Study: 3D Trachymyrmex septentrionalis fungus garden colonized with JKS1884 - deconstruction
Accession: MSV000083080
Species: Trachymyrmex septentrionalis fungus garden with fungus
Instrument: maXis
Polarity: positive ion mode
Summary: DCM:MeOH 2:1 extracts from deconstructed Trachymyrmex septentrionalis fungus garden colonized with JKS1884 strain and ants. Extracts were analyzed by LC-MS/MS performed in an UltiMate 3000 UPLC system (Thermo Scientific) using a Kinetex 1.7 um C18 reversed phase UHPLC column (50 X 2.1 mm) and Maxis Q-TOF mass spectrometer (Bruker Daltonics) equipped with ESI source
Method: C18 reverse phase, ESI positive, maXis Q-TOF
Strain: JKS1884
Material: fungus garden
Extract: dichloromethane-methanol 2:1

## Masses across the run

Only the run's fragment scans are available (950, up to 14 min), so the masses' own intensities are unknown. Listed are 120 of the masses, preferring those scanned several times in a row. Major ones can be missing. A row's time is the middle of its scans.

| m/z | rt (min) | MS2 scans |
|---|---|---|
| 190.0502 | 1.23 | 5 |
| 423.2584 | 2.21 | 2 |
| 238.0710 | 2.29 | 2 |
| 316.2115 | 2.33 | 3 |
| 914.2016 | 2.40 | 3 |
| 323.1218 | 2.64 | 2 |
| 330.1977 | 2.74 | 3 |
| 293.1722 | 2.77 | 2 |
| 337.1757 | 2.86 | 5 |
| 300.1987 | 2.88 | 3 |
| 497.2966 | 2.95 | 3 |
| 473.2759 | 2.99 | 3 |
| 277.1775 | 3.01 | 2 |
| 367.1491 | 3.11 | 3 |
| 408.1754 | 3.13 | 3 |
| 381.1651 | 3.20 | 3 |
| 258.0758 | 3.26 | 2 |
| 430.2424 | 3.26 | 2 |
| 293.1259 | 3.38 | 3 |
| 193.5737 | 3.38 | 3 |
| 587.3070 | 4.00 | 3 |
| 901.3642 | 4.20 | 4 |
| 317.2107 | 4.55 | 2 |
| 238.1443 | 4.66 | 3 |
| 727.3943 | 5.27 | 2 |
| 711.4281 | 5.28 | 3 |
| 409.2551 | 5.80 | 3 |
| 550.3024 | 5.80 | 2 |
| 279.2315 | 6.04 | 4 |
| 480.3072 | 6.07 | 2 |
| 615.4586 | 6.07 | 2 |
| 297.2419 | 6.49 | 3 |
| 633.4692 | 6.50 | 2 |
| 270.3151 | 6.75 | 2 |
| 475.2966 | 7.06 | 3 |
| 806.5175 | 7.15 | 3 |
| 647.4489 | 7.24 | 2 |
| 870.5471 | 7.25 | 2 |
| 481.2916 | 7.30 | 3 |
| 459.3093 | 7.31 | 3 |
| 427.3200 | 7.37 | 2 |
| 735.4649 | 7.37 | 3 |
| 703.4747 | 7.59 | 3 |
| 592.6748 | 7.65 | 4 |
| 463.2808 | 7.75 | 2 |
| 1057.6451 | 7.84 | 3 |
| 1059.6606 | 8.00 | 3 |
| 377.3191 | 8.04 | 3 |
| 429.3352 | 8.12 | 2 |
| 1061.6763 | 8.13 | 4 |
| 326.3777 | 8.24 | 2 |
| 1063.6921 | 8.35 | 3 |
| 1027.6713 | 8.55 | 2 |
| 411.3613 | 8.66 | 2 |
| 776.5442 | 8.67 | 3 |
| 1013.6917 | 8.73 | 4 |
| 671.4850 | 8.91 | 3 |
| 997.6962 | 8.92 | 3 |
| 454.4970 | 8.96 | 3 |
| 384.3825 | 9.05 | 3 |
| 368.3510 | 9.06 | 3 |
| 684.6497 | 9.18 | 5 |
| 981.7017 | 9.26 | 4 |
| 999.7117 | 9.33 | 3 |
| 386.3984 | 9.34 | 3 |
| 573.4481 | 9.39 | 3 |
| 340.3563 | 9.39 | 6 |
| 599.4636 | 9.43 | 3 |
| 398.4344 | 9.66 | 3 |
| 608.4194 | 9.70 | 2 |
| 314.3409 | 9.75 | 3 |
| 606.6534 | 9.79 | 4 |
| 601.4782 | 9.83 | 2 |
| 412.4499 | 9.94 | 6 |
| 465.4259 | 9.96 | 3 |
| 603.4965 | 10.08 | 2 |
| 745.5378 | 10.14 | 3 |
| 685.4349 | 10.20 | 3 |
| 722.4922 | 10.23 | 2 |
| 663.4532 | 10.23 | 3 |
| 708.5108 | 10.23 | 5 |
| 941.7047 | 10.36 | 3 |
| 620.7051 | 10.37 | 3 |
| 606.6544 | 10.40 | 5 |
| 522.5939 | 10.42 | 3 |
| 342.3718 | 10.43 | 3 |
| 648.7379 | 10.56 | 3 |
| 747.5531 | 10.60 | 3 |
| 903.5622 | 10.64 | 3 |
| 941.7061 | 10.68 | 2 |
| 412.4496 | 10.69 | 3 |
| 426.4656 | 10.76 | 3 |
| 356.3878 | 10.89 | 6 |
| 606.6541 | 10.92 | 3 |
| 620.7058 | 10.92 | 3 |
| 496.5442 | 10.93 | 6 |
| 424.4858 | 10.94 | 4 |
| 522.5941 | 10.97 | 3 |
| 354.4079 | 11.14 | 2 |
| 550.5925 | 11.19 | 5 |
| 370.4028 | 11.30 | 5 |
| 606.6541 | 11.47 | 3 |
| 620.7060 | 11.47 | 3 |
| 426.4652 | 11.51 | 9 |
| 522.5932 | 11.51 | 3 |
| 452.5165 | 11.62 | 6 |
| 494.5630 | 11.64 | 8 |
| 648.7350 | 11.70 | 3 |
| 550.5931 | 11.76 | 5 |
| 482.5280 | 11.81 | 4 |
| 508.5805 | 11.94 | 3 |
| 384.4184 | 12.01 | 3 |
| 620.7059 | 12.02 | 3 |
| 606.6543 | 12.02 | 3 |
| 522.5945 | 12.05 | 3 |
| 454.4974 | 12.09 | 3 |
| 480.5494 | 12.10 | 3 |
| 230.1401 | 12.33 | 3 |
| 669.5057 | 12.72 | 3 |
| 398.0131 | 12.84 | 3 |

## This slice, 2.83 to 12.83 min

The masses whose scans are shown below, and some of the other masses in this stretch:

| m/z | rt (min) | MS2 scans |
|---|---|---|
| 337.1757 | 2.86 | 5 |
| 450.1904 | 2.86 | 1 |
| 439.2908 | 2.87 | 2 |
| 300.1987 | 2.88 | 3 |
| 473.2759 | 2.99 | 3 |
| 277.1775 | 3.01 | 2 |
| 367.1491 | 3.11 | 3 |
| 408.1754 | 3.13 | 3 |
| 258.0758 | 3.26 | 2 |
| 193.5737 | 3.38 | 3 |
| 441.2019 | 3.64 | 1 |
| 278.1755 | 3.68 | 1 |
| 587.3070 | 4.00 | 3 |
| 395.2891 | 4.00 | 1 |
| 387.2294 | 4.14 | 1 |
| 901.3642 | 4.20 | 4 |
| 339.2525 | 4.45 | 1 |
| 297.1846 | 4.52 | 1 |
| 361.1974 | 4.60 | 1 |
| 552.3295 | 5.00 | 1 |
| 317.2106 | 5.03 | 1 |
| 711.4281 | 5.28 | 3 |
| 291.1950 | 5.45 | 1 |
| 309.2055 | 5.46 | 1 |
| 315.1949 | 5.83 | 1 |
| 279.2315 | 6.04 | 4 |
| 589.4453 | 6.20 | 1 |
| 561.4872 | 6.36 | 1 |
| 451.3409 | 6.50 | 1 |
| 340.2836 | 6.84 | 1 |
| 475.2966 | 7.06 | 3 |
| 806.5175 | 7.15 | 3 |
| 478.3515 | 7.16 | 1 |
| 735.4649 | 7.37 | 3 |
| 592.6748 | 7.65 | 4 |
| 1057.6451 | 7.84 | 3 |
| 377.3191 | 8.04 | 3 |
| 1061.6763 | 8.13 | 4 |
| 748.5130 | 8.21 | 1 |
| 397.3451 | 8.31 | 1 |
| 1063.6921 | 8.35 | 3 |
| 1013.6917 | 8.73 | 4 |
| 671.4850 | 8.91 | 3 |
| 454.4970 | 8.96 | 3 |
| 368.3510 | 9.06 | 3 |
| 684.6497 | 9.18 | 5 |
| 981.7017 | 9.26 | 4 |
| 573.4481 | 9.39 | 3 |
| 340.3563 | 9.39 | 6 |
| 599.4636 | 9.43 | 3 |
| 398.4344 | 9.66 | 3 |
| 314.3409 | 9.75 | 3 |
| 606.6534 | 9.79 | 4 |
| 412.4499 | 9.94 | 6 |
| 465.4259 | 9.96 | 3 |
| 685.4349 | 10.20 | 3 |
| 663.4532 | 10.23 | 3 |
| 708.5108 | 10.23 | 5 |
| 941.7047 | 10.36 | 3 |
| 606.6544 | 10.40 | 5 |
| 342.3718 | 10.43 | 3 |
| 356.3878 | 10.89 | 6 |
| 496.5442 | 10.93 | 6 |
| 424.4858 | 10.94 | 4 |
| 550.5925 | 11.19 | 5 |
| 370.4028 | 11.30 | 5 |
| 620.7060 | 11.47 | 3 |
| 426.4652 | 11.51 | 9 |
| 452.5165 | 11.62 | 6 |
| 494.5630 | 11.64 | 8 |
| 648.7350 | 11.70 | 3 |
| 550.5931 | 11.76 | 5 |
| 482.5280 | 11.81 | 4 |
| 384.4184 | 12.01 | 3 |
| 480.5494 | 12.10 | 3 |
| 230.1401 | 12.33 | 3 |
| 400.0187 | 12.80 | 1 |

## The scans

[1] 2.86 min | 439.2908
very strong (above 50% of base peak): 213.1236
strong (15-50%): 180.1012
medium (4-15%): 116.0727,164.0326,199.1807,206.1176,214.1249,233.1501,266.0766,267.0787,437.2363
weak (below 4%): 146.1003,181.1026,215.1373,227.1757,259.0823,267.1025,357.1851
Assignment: C22H39N4O5+; most likely C22H38N4O5 as [M+H]+. No structure assigned. Likely class: Polypeptides.
Ranked candidates for C22H38N4O5 [M+H]+: CCC(C)C(N)C(=O)NC(CC(C)C)C(=O)N1CCCC1C(=O)N1CCCC1C(=O)O, p=15%; CCC(C)C(NC(=O)C(N)CC(C)C)C(=O)N1CCCC1C(=O)N1CCCC1C(=O)O (in silico), p=6%; CC(C)CC(N)C(=O)NC(CC(C)C)C(=O)N1CCCC1C(=O)N1CCCC1C(=O)O (in silico), p=5%; CCC(C)C(N)C(=O)NC(C(=O)N1CCCC1C(=O)N1CCCC1C(=O)O)C(C)CC (in silico), p=4%; none of these, p=70%
Peaks: 180.1012 = C8H12N4O+•; 199.1807 = C11H23N2O+; 206.1176 = C12H16NO2+; 213.1236 = C10H17N2O3+; 233.1501 = C10H21N2O4+

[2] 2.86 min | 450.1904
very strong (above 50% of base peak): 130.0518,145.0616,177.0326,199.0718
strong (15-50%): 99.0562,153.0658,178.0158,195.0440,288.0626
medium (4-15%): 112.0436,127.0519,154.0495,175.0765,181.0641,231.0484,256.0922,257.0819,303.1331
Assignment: C18H32N3O8S+; most likely C18H31N3O8S as [M+H]+. No structure assigned. Likely class: Carboxylic acids and derivatives.
Peaks: 99.0562 = C4H7N2O+; 145.0616 = C5H9N2O3+; 153.0658 = C7H9N2O2+; 154.0495 = C7H8NO3+; 175.0765 = C11H11O2+; 181.0641 = C5H13N2O3S+; 199.0718 = C8H11N2O4+; 231.0484 = C13H11O2S+; 256.0922 = C16H16OS+•

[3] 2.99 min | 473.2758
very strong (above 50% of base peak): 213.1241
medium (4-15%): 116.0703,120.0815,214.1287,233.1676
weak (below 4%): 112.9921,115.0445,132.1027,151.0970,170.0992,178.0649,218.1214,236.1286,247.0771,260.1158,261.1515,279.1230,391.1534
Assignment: Composition C25H37N4O5+; not identified further.
Peaks: 116.0703 = C5H10NO2+; 120.0815 = C8H10N+; 213.1241 = C10H17N2O3+

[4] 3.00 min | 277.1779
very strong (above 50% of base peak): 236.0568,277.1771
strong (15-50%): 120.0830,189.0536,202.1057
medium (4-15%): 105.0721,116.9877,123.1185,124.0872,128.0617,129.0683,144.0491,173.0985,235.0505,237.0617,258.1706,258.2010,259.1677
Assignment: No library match. Formula: undetermined. Losses from the precursor: H2O to 259.1677. Fragments with one fitting formula: 124.0872 C6H10N3+.

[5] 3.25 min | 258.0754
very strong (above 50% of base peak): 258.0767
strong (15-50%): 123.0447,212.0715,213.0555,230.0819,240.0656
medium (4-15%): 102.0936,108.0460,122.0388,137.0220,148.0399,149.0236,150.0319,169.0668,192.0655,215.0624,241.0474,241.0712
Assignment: C14H12NO4+; most likely C14H11NO4 as [M+H]+. No structure assigned.
Ranked candidates for C14H11NO4 [M+H]+: Clitocybin A, O=C1c2cc(O)cc(O)c2CN1c1ccc(O)cc1, p=14%; none of these, p=86%
Peaks: 123.0447 = C7H7O2+; 148.0399 = C8H6NO2+; 149.0236 = C8H5O3+; 192.0655 = C10H10NO3+ (loss of C4H2O); 212.0715 = C13H10NO2+ (loss of CH2O2); 213.0555 = C13H9O3+ (loss of CH3NO); 230.0819 = C13H12NO3+ (loss of CO); 240.0656 = C14H10NO3+ (loss of H2O); 258.0767 = precursor

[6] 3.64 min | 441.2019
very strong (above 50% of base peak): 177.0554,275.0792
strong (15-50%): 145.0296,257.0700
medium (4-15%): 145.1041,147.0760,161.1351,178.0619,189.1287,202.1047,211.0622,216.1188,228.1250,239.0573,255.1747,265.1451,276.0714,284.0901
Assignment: [M+H]+ of C24H28N2O6; probably Diferuloyl putrescine, COc1cc(C=CC(=O)NCCCCNC(=O)C=Cc2ccc(O)c(OC)c2)ccc1O or a near isomer.
Ranked candidates for C24H28N2O6 [M+H]+: Diferuloyl putrescine, COc1cc(C=CC(=O)NCCCCNC(=O)C=Cc2ccc(O)c(OC)c2)ccc1O, p=45%; none of these, p=55%
Peaks: 145.0296 = C9H5O2+; 147.0760 = C5H11N2O3+; 177.0554 = C10H9O3+; 189.1287 = C13H17O+; 255.1747 = C18H23O+; 257.0700 = C14H11NO4+•; 265.1451 = C15H21O4+; 275.0792 = C14H13NO5+•

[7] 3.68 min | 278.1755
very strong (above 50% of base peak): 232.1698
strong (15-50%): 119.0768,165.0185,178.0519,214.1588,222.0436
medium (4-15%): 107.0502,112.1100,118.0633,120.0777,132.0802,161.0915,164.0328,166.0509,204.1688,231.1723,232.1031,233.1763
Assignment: Tentative composition C16H24NO3+.
Peaks: 107.0502 = C7H7O+; 132.0802 = C9H10N+; 166.0509 = C8H8NO3+; 214.1588 = C15H20N+ (loss of CH2O2 + H2O); 232.1698 = C15H22NO+ (loss of CH2O2)

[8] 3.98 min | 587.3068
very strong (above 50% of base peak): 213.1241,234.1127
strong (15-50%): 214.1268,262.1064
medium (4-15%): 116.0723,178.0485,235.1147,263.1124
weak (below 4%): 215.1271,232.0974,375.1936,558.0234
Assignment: Composition C30H43N4O8+; not identified further. This ion alone may not settle the call.
Peaks: 213.1241 = C10H17N2O3+; 234.1127 = C13H16NO3+

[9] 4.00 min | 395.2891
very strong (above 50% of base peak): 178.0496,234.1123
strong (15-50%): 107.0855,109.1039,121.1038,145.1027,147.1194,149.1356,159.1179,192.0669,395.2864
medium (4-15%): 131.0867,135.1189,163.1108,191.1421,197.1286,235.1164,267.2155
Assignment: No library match. Formula: undetermined. Fragments with one fitting formula: 159.1179 C12H15+, 107.0855 C8H11+.

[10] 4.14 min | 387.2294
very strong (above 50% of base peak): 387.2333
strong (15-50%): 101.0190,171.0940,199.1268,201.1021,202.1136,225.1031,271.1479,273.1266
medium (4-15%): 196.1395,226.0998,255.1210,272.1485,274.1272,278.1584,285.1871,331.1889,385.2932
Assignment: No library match. Formula: undetermined.

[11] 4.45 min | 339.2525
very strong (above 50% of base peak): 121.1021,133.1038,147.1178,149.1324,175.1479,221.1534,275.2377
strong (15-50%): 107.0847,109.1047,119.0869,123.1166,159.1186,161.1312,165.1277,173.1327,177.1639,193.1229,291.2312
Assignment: C20H35O4+; most likely C20H34O4 as [M+H]+. No structure assigned. Likely class: Prenol lipids.
Peaks: 121.1021 = C9H13+; 123.1166 = C9H15+; 147.1178 = C11H15+; 149.1324 = C11H17+; 165.1277 = C11H17O+; 173.1327 = C13H17+; 175.1479 = C13H19+; 177.1639 = C13H21+; 193.1229 = C12H17O2+; 221.1534 = C14H21O2+; 275.2377 = C19H31O+ (loss of CH2O2 + H2O)

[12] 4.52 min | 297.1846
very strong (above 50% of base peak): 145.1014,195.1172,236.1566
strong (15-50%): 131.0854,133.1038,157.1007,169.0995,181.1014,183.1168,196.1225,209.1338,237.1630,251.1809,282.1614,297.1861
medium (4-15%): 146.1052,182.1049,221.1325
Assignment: Composition C20H25O2+; not identified further.
Peaks: 131.0854 = C10H11+; 145.1014 = C11H13+; 157.1007 = C12H13+; 181.1014 = C14H13+; 183.1168 = C14H15+; 195.1172 = C15H15+; 209.1338 = C16H17+ (loss of C4H8O2); 221.1325 = C17H17+ (loss of C3H8O2); 236.1566 = C18H20+•; 251.1809 = C19H23+ (loss of CH2O2); 282.1614 = C19H22O2+•; 297.1861 = precursor

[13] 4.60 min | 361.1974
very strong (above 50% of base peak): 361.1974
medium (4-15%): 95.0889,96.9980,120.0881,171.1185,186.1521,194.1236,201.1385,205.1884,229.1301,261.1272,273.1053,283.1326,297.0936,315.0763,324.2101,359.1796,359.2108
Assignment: Composition C19H30NaO5+; not identified further. This ion alone may not settle the call.

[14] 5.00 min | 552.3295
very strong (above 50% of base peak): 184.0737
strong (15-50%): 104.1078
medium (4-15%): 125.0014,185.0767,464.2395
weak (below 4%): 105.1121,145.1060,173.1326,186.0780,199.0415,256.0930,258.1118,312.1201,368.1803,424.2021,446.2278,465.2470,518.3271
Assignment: C26H51NO9P+; most likely C26H50NO9P as [M+H]+. No structure assigned.
Peaks: 104.1078 = C5H14NO+; 184.0737 = C5H15NO4P+

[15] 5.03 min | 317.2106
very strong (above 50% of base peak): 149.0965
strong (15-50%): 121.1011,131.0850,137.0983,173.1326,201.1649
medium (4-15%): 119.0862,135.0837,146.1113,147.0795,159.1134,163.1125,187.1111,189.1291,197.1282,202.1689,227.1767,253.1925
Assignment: Composition C20H29O3+; not identified further.
Ranked candidates for C20H28O3 [M+H]+: 12-Hydroxydehydroabietic Acid, CC(C)c1cc2c(cc1O)C1(C)CCCC(C)(C(=O)O)C1CC2, p=15%; C=CC1(C)CC2CCC3C(C)(C(=O)O)CCCC3(C)C2=CC1=O, p=4%; 4beta-Carboxy-19-nortotarol, CC(C)c1c(O)ccc2c1CCC1C(C)(C(=O)O)CCCC21C, p=4%; CC(C)C1=CC2=CCC3C(C)(C(=O)O)CCCC3(C)C2CC1=O, p=3%; none of these, p=74%
Peaks: 119.0862 = C9H11+; 121.1011 = C9H13+; 131.0850 = C10H11+; 149.0965 = C10H13O+; 163.1125 = C11H15O+; 173.1326 = C13H17+; 201.1649 = C15H21+

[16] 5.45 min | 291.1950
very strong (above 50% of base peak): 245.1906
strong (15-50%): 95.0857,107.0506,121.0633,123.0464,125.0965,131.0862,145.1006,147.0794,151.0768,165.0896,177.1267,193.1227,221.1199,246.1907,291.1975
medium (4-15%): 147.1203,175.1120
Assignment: Composition C18H27O3+; not identified further. This ion alone may not settle the call.

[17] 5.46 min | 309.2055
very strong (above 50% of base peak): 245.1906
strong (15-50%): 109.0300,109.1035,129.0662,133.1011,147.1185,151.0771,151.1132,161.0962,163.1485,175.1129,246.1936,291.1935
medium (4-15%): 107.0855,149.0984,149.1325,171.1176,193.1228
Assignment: Composition C18H29O4+; not identified further.
Peaks: 107.0855 = C8H11+; 133.1011 = C10H13+; 149.1325 = C11H17+; 161.0962 = C11H13O+; 163.1485 = C12H19+; 175.1129 = C12H15O+; 193.1228 = C12H17O2+; 245.1906 = C17H25O+ (loss of CH2O2 + H2O)

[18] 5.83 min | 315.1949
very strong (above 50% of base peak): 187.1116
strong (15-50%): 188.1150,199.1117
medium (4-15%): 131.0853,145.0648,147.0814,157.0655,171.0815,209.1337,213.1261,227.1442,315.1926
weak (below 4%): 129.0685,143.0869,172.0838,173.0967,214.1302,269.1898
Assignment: Neutral formula C20H26O3 ([M+H]+); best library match 1,4a-dimethyl-9-oxo-7-propan-2-yl-3,4,10,10a-tetrahydro-2H-phenanthrene-1-carboxylic acid, SMILES CC(C)c1ccc2c(c1)C(=O)CC1C(C)(C(=O)O)CCCC21C. Belongs to Prenol lipids.
Peaks: 131.0853 = C10H11+; 145.0648 = C10H9O+; 147.0814 = C10H11O+; 157.0655 = C11H9O+; 171.0815 = C12H11O+; 173.0967 = C12H13O+; 187.1116 = C13H15O+; 199.1117 = C14H15O+; 209.1337 = C16H17+; 227.1442 = C16H19O+ (loss of C4H8O2); 269.1898 = C19H25O+ (loss of CH2O2); 315.1926 = precursor

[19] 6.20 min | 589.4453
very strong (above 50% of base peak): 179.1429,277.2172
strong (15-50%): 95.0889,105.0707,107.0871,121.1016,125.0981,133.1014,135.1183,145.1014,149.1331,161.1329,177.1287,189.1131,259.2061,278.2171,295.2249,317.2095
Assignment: Composition C36H61O6+; not identified further.
Peaks: 105.0707 = C8H9+; 121.1016 = C9H13+; 133.1014 = C10H13+; 145.1014 = C11H13+; 149.1331 = C11H17+; 161.1329 = C12H17+; 177.1287 = C12H17O+; 179.1429 = C12H19O+; 189.1131 = C9H17O4+; 259.2061 = C18H27O+; 277.2172 = C18H29O2+

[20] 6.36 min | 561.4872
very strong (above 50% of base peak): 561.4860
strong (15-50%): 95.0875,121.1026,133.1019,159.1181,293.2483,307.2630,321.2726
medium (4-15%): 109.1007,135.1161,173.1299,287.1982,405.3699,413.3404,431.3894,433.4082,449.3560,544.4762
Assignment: Composition C36H65O4+; not identified further.

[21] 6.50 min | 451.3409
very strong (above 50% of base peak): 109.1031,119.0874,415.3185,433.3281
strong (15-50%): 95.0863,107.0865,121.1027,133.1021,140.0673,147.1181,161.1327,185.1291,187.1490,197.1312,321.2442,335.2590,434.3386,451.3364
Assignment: Composition C27H47O5+; not identified further.

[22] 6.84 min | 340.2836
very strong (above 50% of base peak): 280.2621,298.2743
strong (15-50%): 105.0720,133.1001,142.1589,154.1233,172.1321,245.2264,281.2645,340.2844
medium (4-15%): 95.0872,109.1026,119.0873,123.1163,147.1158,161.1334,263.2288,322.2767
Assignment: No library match. Formula: undetermined. Losses from the precursor: C2H2O to 298.2743. Fragments with one fitting formula: 154.1233 C9H16NO+, 142.1589 C9H20N+.

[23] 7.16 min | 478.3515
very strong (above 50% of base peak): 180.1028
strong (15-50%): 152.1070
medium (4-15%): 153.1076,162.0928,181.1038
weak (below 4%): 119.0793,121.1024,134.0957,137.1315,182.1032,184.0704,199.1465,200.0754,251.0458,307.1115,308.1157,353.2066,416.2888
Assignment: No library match. Tentative formulas, best first: C28H48NO5+, score 0.68. Top candidate: [M+H]+ of C28H47NO5. Assuming C28H48NO5+: assigned product ions: 180.1028 C10H14NO2+, 152.1070 C9H14NO+.

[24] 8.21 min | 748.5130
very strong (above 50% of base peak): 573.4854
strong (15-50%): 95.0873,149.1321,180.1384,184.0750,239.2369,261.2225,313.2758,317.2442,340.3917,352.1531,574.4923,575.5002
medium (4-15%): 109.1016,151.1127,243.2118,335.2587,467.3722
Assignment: Tentative composition C39H75NO10P+. This scan alone may not settle the call.

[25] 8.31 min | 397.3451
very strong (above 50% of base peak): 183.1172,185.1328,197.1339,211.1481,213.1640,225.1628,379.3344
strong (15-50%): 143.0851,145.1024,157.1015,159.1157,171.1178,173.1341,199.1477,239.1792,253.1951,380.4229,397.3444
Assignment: Composition C28H45O+; not identified further.
Peaks: 143.0851 = C11H11+; 145.1024 = C11H13+; 157.1015 = C12H13+; 171.1178 = C13H15+; 183.1172 = C14H15+; 185.1328 = C14H17+; 197.1339 = C15H17+; 199.1477 = C15H19+; 211.1481 = C16H19+; 213.1640 = C16H21+; 239.1792 = C18H23+; 253.1951 = C19H25+; 397.3444 = precursor

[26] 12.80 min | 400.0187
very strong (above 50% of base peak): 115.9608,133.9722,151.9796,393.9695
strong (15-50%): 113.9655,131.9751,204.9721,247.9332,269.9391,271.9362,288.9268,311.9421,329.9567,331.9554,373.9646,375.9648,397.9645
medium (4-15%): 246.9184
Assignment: Reads as inorganic or metal-containing ion.

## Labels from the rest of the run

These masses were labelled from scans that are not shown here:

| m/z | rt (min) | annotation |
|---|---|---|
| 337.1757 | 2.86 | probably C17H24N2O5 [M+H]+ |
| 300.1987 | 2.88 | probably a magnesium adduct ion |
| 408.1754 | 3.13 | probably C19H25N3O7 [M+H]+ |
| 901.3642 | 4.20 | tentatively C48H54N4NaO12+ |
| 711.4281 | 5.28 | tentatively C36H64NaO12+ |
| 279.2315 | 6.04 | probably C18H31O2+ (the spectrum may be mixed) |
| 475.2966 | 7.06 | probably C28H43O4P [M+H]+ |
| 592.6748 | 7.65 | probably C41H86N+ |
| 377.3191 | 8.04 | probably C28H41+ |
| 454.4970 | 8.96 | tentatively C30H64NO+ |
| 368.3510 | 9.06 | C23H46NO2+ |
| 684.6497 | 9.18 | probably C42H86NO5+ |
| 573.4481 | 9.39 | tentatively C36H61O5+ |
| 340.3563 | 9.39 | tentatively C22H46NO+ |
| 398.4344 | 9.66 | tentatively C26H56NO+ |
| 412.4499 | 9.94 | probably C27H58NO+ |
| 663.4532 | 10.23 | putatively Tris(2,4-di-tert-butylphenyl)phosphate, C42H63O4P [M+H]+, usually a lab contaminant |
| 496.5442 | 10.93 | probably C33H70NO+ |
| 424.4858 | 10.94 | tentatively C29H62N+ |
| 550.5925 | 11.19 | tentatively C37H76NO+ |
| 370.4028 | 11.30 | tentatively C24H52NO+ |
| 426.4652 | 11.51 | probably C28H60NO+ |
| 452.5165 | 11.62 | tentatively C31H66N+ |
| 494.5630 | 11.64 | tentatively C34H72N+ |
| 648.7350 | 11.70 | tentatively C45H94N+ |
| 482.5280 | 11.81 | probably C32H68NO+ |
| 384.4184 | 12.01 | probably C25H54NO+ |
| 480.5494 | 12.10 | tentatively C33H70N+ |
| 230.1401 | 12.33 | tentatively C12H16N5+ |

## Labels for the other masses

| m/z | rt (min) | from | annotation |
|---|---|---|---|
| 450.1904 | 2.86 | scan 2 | probably C18H31N3O8S [M+H]+ |
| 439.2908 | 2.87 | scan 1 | probably C22H38N4O5 [M+H]+ |
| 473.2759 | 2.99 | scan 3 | C25H37N4O5+ |
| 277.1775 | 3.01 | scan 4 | unknown |
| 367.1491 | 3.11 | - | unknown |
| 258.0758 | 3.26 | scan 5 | probably C14H11NO4 [M+H]+ |
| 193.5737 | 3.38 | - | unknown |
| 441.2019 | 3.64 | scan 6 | likely Diferuloyl putrescine or an isomer, C24H28N2O6 [M+H]+ |
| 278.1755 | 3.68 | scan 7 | tentatively C16H24NO3+ |
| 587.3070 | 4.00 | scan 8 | probably C30H43N4O8+ |
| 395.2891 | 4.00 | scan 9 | unknown |
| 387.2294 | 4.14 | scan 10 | unknown |
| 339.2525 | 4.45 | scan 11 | probably C20H34O4 [M+H]+ |
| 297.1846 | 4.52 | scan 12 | C20H25O2+ |
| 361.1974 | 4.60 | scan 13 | probably C19H30NaO5+ |
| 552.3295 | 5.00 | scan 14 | probably C26H50NO9P [M+H]+ |
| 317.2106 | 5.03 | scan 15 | C20H29O3+ |
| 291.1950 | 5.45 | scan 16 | probably C18H27O3+ |
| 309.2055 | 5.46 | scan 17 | C18H29O4+ |
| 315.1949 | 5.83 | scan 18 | putatively 1,4a-dimethyl-9-oxo-7-propan-2-yl-3,4,10,10a-tetrahydro-2H-phenanthrene-1-carboxylic acid, C20H26O3 [M+H]+ |
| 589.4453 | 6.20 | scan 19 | C36H61O6+ |
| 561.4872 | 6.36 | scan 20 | probably C36H65O4+ |
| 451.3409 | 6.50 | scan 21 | probably C27H47O5+ |
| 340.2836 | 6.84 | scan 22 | unknown |
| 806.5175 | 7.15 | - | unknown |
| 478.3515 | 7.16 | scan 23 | unknown |
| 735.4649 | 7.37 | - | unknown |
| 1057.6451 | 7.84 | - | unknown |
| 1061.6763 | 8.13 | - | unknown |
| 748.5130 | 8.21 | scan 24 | tentatively C39H75NO10P+ |
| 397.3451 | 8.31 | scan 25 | C28H45O+ |
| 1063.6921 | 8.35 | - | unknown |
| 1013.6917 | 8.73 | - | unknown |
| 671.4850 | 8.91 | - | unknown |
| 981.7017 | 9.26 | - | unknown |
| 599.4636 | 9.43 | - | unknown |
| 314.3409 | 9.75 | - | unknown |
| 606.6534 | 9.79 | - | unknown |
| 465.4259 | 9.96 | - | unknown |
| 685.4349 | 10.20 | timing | probably [M+Na]+ of the molecule that gives 663.4532 (putatively Tris(2,4-di-tert-butylphenyl)phosphate), usually a lab contaminant |
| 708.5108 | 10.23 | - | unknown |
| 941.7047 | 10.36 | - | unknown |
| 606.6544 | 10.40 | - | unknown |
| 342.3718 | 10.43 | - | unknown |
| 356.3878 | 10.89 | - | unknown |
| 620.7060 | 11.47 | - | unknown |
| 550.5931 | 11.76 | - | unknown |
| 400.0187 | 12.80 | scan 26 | probably an inorganic or metal-containing ion |

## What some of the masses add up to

- At 10.23 min, 2 masses probably come from one molecule, putatively Tris(2,4-di-tert-butylphenyl)phosphate (C42H63O4P), usually a lab contaminant: 663.4532 [M+H]+ and 685.4349 [M+Na]+.